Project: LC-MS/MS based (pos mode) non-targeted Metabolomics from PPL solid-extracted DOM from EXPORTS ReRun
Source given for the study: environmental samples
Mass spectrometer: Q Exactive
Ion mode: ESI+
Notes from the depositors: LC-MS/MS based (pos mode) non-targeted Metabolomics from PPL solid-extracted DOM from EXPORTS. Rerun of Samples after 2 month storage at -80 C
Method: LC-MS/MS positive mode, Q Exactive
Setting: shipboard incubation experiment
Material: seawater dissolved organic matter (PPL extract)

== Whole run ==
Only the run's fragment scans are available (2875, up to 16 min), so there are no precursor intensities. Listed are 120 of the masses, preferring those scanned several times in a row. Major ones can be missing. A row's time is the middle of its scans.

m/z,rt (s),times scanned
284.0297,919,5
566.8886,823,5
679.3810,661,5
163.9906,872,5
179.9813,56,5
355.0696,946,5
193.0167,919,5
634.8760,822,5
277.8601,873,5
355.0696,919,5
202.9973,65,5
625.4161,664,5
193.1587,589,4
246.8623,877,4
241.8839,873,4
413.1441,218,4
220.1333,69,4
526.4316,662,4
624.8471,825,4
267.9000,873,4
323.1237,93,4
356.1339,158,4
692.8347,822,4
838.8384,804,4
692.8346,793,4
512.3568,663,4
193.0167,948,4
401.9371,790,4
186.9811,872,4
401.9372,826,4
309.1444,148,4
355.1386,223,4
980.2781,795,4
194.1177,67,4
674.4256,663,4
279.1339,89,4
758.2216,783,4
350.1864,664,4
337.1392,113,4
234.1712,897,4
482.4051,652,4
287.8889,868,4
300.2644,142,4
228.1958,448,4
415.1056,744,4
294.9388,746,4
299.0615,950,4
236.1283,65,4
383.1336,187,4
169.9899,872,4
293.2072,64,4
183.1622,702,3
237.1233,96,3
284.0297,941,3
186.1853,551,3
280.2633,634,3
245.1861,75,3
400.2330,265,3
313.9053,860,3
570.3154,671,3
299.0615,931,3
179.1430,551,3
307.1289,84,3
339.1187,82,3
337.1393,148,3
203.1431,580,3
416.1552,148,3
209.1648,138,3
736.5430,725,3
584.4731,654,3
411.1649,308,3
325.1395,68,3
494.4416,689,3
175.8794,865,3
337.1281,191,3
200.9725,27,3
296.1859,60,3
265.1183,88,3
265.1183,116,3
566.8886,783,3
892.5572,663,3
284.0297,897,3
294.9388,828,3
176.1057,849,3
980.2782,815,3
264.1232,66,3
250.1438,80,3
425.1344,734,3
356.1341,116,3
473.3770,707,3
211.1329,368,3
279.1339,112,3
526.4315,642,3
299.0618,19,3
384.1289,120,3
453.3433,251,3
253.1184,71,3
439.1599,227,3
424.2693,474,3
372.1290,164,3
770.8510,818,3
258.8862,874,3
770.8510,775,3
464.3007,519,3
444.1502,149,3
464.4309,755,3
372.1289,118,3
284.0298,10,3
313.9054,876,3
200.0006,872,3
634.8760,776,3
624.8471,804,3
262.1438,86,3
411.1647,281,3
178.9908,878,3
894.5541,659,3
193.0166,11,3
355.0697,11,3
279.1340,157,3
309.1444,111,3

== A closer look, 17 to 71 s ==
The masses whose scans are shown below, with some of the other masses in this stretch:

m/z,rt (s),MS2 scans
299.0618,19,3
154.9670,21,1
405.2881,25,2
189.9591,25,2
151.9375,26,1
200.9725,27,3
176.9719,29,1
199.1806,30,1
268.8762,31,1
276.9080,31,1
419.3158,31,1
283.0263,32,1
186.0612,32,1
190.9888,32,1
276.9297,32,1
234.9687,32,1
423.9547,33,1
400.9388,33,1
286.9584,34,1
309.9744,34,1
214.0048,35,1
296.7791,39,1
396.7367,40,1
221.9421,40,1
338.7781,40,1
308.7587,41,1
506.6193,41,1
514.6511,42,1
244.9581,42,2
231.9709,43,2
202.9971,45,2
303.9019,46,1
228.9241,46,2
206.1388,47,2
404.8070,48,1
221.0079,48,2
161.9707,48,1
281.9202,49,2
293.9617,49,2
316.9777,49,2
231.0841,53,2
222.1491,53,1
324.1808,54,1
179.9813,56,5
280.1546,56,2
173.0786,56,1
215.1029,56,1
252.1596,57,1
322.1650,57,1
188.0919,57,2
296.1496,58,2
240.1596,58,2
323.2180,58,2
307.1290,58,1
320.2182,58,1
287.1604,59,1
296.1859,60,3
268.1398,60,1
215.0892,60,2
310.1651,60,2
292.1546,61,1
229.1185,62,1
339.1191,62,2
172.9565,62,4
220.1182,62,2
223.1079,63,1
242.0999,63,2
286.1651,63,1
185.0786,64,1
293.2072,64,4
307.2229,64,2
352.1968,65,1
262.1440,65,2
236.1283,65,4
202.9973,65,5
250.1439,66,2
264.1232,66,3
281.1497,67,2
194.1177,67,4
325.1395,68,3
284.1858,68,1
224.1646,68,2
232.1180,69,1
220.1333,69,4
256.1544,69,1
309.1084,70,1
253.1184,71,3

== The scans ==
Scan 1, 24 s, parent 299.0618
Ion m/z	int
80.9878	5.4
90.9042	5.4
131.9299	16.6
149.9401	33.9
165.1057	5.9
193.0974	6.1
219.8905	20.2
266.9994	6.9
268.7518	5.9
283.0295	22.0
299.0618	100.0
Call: Likely inorganic or metal-containing ion. Confidence 0.80.

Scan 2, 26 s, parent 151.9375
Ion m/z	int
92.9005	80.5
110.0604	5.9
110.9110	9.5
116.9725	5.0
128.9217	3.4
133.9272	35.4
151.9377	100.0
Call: Likely inorganic or metal-containing ion. Confidence 0.80.

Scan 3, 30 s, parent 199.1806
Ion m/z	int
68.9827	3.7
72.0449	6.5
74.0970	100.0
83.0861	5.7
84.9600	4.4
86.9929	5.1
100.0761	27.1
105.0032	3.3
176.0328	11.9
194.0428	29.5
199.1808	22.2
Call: Ion C11H23N2O+, likely [M+H]+ of C11H22N2O; structure open. This scan alone may not settle the call. Confidence 0.91.
Fragment ions: 199.1808 = precursor; 100.0761 = C5H10NO+ (loss of C6H13N); 83.0861 = C6H11+ (loss of C5H12N2O); 74.0970 = C4H12N+ (loss of C7H11NO); 72.0449 = C3H6NO+ (loss of C8H17N)
Chance of each structure for C11H22N2O [M+H]+: 3-cyclohexyl-1,1-diethylurea, CCN(CC)C(=O)NC1CCCCC1, p=26%; something else, p=74%

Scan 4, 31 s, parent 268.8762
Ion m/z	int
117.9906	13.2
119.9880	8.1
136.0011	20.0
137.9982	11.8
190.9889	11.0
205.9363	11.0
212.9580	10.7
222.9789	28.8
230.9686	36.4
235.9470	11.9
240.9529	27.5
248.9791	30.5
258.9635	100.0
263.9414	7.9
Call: Likely inorganic or metal-containing ion. Confidence 0.80.

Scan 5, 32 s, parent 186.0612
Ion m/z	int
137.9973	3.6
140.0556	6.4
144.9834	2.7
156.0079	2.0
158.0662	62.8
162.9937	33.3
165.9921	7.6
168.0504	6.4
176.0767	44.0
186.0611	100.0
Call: Losses from the precursor: H2O to 168.0504, CO to 158.0662, CH2O2 to 140.0556. Formula: undetermined. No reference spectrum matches.

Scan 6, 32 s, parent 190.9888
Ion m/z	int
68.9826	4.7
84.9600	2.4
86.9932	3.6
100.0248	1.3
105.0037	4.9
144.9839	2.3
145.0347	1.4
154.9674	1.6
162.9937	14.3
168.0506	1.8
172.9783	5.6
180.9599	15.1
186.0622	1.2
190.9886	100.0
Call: Losses from the precursor: H2O to 172.9783, CO to 162.9937, 2 H2O to 154.9674, CH2O2 to 144.9839. Formula: undetermined. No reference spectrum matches.

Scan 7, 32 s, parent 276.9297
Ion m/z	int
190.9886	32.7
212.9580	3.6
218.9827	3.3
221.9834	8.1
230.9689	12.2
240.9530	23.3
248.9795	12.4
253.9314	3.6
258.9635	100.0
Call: Likely inorganic or metal-containing ion. Confidence 0.80.

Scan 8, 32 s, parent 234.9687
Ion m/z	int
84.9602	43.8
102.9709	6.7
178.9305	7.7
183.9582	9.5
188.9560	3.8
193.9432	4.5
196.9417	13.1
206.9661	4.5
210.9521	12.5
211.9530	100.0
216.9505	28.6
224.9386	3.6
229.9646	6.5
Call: Likely inorganic or metal-containing ion. Confidence 0.80.

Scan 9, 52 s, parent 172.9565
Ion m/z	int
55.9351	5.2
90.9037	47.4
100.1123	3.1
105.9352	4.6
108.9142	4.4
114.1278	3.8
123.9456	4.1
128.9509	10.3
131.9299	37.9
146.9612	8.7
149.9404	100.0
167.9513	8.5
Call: Likely inorganic or metal-containing ion. Confidence 0.80.

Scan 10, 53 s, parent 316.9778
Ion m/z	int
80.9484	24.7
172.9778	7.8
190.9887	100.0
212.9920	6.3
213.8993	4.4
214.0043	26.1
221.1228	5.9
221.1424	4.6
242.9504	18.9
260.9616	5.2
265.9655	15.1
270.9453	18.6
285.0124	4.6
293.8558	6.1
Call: Likely inorganic or metal-containing ion. Confidence 0.80.

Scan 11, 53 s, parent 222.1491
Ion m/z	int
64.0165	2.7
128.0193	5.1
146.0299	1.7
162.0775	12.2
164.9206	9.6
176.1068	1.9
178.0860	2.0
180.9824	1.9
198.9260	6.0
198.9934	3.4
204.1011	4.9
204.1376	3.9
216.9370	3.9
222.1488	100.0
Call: Tentative composition C13H20NO2+. The call may need more than this one scan.

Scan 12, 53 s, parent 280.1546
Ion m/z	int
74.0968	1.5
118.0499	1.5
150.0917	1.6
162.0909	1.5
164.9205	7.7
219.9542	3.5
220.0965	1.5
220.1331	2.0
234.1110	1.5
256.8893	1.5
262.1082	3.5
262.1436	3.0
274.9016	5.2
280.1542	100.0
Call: The ion is C15H22NO4+. This scan alone may not settle the call.

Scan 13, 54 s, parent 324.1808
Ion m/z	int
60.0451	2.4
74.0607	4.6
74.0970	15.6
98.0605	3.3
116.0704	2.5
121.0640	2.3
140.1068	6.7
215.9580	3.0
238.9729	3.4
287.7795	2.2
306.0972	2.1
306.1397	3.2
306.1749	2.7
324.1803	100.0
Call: Tentative composition C17H26NO5+. Another ion of the same compound would help confirm this. Confidence 0.64.
Fragment ions: 324.1803 = precursor; 140.1068 = C8H14NO+ (loss of C9H12O4); 116.0704 = C5H10NO2+; 98.0605 = C5H8NO+; 74.0970 = C4H12N+; 74.0607 = C3H8NO+; 60.0451 = C2H6NO+

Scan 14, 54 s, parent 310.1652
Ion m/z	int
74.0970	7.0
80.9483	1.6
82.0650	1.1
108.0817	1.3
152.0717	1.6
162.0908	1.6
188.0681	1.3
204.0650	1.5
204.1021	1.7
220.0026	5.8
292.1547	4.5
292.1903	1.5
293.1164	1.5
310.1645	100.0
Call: Tentative composition C16H24NO5+. This scan alone may not settle the call. Confidence 0.79.
Fragment ions: 310.1645 = precursor; 292.1547 = C16H22NO4+ (loss of H2O); 204.1021 = C12H14NO2+ (loss of C4H10O3); 162.0908 = C10H12NO+ (loss of C6H12O4); 152.0717 = C8H10NO2+ (loss of C8H14O3); 108.0817 = C7H10N+; 82.0650 = C5H8N+; 74.0970 = C4H12N+

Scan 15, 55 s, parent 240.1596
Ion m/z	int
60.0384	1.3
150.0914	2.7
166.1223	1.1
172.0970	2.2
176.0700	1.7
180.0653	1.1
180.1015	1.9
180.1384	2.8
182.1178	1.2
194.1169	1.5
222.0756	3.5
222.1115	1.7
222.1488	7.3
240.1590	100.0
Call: The ion is C13H22NO3+.

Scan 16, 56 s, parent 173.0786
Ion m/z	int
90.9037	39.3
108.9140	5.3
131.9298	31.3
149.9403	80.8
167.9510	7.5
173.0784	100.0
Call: Tentative composition C6H14NaO4+. Some main peaks are unassigned, so the spectrum may be mixed.

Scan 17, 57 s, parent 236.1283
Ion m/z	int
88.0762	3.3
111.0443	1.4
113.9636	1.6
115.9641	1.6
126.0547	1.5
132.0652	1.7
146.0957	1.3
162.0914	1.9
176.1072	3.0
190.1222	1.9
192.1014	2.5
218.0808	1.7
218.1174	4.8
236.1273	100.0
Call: Ion C13H18NO3+, likely [M+H]+ of C13H17NO3; structure open. Confidence 0.71.
Fragment ions: 236.1273 = precursor; 218.1174 = C13H16NO2+ (loss of H2O); 192.1014 = C11H14NO2+ (loss of C2H4O); 190.1222 = C12H16NO+ (loss of CH2O2); 176.1072 = C11H14NO+ (loss of C2H4O2); 162.0914 = C10H12NO+ (loss of C3H6O2); 132.0652 = C5H10NO3+ (loss of C8H8); 126.0547 = C6H8NO2+ (loss of C7H10O); 111.0443 = C6H7O2+ (loss of C7H11NO); 88.0762 = C4H10NO+ (loss of C9H8O2)

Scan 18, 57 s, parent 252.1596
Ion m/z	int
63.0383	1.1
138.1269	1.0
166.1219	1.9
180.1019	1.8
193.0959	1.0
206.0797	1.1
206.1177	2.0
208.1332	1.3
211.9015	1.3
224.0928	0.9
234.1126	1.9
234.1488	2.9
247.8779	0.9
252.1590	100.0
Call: Tentative composition C14H22NO3+.

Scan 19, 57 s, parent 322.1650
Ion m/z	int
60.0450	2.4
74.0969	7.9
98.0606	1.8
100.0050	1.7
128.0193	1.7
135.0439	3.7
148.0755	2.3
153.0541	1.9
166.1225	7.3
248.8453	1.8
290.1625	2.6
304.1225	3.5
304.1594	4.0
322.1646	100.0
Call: Tentative composition C17H24NO5+. This scan alone may not settle the call. Confidence 0.71.
Fragment ions: 322.1646 = precursor; 166.1225 = C10H16NO+ (loss of C7H8O4); 153.0541 = C8H9O3+ (loss of C9H15NO2); 148.0755 = C9H10NO+ (loss of C8H14O4); 135.0439 = C8H7O2+ (loss of C9H17NO3); 98.0606 = C5H8NO+; 74.0969 = C4H12N+; 60.0450 = C2H6NO+

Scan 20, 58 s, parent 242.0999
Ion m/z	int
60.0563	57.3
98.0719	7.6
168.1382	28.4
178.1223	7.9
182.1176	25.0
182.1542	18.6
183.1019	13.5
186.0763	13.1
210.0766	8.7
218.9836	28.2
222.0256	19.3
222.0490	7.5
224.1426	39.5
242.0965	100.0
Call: The ion is C9H17NNaO5+. Another ion of the same compound would help confirm this.

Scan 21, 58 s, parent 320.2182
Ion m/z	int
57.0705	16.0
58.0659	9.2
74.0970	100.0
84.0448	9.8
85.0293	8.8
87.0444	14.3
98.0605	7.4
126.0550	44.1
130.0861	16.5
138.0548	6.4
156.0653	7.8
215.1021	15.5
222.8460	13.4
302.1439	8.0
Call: Small ions: 130.0861 C6H12NO2+, 126.0550 C6H8NO2+, 98.0605 C5H8NO+, 87.0444 C4H7O2+, 84.0448 C4H6NO+, 74.0970 C4H12N+. Formula candidates: C14H30N3O5+ 0.36. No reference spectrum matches.

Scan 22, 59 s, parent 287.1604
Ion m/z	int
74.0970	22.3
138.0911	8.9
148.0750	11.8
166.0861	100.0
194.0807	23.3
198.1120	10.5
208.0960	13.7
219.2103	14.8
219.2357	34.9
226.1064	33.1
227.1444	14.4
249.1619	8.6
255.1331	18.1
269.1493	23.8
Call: Small ions: 74.0970 C4H12N+. Formula: undetermined. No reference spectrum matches.

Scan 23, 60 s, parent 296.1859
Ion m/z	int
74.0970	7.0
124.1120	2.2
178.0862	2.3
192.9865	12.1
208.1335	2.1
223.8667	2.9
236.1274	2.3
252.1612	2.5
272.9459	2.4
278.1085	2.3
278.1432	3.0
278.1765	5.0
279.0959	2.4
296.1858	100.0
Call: Tentative composition C16H26NO4+. This scan alone may not settle the call.

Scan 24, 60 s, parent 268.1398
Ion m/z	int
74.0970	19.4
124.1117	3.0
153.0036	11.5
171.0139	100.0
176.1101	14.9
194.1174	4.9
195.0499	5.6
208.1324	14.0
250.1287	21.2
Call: Losses from the precursor: H2O to 250.1287. Small ions: 74.0970 C4H12N+. Formula: undetermined. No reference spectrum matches.

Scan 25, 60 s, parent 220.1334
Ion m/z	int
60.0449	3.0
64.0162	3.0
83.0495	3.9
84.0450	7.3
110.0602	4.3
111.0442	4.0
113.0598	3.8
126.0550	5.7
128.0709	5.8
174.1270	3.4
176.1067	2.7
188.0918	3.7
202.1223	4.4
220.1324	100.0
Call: Tentative composition C13H18NO2+. Confidence 0.86.
Fragment ions: 220.1324 = precursor; 202.1223 = C13H16NO+ (loss of H2O); 176.1067 = C11H14NO+ (loss of C2H4O); 128.0709 = C6H10NO2+ (loss of C7H8); 126.0550 = C6H8NO2+ (loss of C7H10); 113.0598 = C6H9O2+ (loss of C7H9N); 111.0442 = C6H7O2+ (loss of C7H11N); 110.0602 = C6H8NO+ (loss of C7H10O); 84.0450 = C4H6NO+ (loss of C9H12O); 83.0495 = C5H7O+ (loss of C8H11NO); 60.0449 = C2H6NO+ (loss of C11H12O)

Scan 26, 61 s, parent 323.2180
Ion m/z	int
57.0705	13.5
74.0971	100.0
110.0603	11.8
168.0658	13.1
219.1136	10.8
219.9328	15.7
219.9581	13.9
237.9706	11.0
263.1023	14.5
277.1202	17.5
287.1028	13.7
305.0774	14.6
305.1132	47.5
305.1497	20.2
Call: Small ions: 110.0603 C6H8NO+, 74.0971 C4H12N+. Formula: undetermined. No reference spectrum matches.

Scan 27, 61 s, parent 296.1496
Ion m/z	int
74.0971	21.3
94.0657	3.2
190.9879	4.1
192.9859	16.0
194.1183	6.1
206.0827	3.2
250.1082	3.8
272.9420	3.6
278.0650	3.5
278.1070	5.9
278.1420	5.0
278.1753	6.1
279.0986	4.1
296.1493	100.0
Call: Tentative composition C15H22NO5+. Another ion of the same compound would help confirm this.

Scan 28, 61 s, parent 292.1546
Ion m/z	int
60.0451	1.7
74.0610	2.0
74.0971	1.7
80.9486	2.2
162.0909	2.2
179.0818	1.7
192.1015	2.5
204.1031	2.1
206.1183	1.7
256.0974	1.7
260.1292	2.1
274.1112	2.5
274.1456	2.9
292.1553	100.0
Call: Tentative composition C16H22NO4+. Confidence 0.84.
Fragment ions: 292.1553 = precursor; 260.1292 = C15H18NO3+ (loss of CH4O); 206.1183 = C12H16NO2+ (loss of C4H6O2); 204.1031 = C12H14NO2+ (loss of C4H8O2); 192.1015 = C11H14NO2+ (loss of C5H8O2); 162.0909 = C10H12NO+ (loss of C6H10O3); 74.0971 = C4H12N+; 74.0610 = C3H8NO+; 60.0451 = C2H6NO+
Chance of each structure for C16H21NO4 [M+H]+: O=C1CC2CC3C(=O)C4(O)N5CCCC13C4(C2)C(O)CC5, p=32%; something else, p=68%

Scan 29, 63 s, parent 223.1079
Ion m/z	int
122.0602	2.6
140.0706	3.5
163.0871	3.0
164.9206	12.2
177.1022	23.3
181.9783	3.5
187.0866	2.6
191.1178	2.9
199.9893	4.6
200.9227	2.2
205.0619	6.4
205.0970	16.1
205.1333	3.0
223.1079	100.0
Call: Tentative composition C11H15N2O3+. Confidence 0.80.
Fragment ions: 223.1079 = precursor; 205.0970 = C11H13N2O2+ (loss of H2O); 187.0866 = C11H11N2O+ (loss of 2 H2O); 177.1022 = C10H13N2O+ (loss of CH2O2); 163.0871 = C9H11N2O+ (loss of C2H4O2); 140.0706 = C7H10NO2+ (loss of C4H5NO); 122.0602 = C7H8NO+ (loss of C4H7NO2)

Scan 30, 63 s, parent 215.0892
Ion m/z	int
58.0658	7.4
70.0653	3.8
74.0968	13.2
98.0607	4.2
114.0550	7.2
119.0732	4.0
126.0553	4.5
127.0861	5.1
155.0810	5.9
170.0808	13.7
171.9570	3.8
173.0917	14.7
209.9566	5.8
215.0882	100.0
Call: Small ions: 98.0607 C5H8NO+, 70.0653 C4H8N+. Often a marker: 70.0653 (proline immonium); isomers are possible. Formula: undetermined. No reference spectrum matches.

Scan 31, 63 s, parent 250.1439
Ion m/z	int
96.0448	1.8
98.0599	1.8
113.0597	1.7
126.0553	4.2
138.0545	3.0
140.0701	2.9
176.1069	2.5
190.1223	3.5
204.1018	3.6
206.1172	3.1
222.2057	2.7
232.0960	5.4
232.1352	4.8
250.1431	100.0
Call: The ion is C14H20NO3+. Confidence 1.00.
Fragment ions: 250.1431 = precursor; 206.1172 = C12H16NO2+ (loss of C2H4O); 204.1018 = C12H14NO2+ (loss of C2H6O); 190.1223 = C12H16NO+ (loss of C2H4O2); 176.1069 = C11H14NO+ (loss of C3H6O2); 140.0701 = C7H10NO2+ (loss of C7H10O); 138.0545 = C7H8NO2+ (loss of C7H12O); 126.0553 = C6H8NO2+ (loss of C8H12O); 113.0597 = C6H9O2+ (loss of C8H11NO); 98.0599 = C5H8NO+ (loss of C9H12O2); 96.0448 = C5H6NO+ (loss of C9H14O2)

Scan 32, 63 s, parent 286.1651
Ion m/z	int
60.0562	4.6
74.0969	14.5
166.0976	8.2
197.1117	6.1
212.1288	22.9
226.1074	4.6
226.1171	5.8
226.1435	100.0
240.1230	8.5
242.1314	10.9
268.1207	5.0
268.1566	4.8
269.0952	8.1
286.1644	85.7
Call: Tentative composition C14H24NO5+. Confidence 0.80.
Fragment ions: 286.1644 = precursor; 240.1230 = C12H18NO4+ (loss of C2H6O); 226.1435 = C12H20NO3+ (loss of C2H4O2); 226.1074 = C11H16NO4+ (loss of C3H8O); 212.1288 = C11H18NO3+ (loss of C3H6O2); 74.0969 = C4H12N+
Chance of each structure for C14H23NO5 [M+H]+: CCOC(=O)C1CC2CC(O)CCC2CN1C(=O)OC, p=31%; CC(C)C(NC(=O)CC1(CC(=O)O)CCCC1)C(=O)O, p=4%; something else, p=65%

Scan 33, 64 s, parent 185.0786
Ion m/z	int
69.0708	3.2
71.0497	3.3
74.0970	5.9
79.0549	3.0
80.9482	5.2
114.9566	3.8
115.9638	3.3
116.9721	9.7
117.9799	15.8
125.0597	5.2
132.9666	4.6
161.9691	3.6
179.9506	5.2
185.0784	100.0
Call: Small ions: 71.0497 C4H7O+. Formula: undetermined. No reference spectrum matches.

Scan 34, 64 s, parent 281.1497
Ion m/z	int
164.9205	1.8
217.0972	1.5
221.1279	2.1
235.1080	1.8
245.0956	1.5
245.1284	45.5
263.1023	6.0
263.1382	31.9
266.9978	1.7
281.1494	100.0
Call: The ion is C14H21N2O4+. This scan alone may not settle the call. Confidence 0.98.
Fragment ions: 281.1494 = precursor; 245.1284 = C14H17N2O2+ (loss of 2 H2O)

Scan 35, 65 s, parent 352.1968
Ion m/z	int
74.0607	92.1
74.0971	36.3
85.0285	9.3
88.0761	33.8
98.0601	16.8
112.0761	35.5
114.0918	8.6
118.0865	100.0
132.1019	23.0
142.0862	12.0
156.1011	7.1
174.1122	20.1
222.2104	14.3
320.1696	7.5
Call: Ion C15H30NO8+, likely [M+H]+ of C15H29NO8; structure open. This scan alone may not settle the call. Confidence 0.73.
Fragment ions: 174.1122 = C8H16NO3+ (loss of C7H14O5); 142.0862 = C7H12NO2+; 132.1019 = C6H14NO2+; 118.0865 = C5H12NO2+; 114.0918 = C6H12NO+; 112.0761 = C6H10NO+; 98.0601 = C5H8NO+; 88.0761 = C4H10NO+; 85.0285 = C4H5O2+; 74.0971 = C4H12N+; 74.0607 = C3H8NO+

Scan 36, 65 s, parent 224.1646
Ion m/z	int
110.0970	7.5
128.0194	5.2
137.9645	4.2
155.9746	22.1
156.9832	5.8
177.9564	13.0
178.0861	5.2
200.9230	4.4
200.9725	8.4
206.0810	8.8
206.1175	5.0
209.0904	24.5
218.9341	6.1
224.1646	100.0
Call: Tentative composition C13H22NO2+. This scan alone may not settle the call.

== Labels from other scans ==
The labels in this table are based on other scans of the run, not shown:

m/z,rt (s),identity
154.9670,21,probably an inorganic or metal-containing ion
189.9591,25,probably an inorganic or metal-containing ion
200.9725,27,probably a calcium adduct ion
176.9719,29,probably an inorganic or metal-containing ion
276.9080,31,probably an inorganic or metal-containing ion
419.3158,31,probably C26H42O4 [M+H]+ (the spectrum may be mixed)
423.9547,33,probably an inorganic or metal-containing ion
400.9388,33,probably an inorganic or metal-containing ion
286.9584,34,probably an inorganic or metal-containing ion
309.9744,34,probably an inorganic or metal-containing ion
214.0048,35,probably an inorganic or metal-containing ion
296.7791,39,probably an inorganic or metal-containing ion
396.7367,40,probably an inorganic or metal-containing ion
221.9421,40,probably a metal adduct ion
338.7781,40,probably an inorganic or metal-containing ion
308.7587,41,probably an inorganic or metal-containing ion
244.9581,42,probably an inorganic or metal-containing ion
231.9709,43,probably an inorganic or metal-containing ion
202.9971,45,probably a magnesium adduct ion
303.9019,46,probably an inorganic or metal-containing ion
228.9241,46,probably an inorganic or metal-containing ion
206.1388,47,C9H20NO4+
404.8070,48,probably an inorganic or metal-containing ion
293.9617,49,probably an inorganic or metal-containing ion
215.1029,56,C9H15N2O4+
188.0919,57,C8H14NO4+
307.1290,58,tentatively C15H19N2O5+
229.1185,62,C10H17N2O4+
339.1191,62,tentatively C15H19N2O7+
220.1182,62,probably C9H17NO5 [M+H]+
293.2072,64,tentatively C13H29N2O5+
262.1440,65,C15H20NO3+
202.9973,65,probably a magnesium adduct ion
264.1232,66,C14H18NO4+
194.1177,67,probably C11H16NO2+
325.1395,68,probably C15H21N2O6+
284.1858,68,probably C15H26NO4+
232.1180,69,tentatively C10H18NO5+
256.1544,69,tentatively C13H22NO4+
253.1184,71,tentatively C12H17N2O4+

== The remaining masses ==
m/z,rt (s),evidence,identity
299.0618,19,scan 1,probably an inorganic or metal-containing ion
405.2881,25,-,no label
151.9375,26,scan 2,probably an inorganic or metal-containing ion
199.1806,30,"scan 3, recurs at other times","probably C11H22N2O [M+H]+ (perhaps background, or a peak's tail)"
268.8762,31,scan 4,probably an inorganic or metal-containing ion
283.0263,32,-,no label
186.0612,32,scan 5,no label
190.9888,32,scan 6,no label
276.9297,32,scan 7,probably an inorganic or metal-containing ion
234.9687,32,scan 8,probably an inorganic or metal-containing ion
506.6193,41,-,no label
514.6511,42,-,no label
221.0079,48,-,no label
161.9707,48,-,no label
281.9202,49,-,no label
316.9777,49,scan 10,probably an inorganic or metal-containing ion
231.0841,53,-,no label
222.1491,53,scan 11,tentatively C13H20NO2+
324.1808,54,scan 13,tentatively C17H26NO5+
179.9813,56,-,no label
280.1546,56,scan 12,probably C15H22NO4+
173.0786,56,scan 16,tentatively C6H14NaO4+ (the spectrum may be mixed)
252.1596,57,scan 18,tentatively C14H22NO3+
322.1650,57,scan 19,tentatively C17H24NO5+
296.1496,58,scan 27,tentatively C15H22NO5+
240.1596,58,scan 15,probably C13H22NO3+
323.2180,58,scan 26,no label
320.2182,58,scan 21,no label
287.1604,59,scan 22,no label
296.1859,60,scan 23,tentatively C16H26NO4+
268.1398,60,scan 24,no label
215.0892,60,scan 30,no label
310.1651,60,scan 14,tentatively C16H24NO5+
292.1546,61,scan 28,tentatively C16H22NO4+
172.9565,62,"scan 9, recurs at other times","probably an inorganic or metal-containing ion (perhaps background, or a peak's tail)"
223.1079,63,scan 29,tentatively C11H15N2O3+
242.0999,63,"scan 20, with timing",probably [M+Na]+ of the molecule that gives 220.1182 (C9H17NO5)
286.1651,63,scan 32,tentatively C14H24NO5+
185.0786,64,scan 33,no label
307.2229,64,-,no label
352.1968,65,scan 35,probably C15H29NO8 [M+H]+
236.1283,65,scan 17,probably C13H17NO3 [M+H]+
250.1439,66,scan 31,C14H20NO3+
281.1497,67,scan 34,probably C14H21N2O4+
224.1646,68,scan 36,tentatively C13H22NO2+
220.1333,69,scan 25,tentatively C13H18NO2+
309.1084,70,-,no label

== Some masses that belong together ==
- At 62 s, 2 masses probably come from one molecule, C9H17NO5: 220.1182 [M+H]+ and 242.0999 [M+Na]+.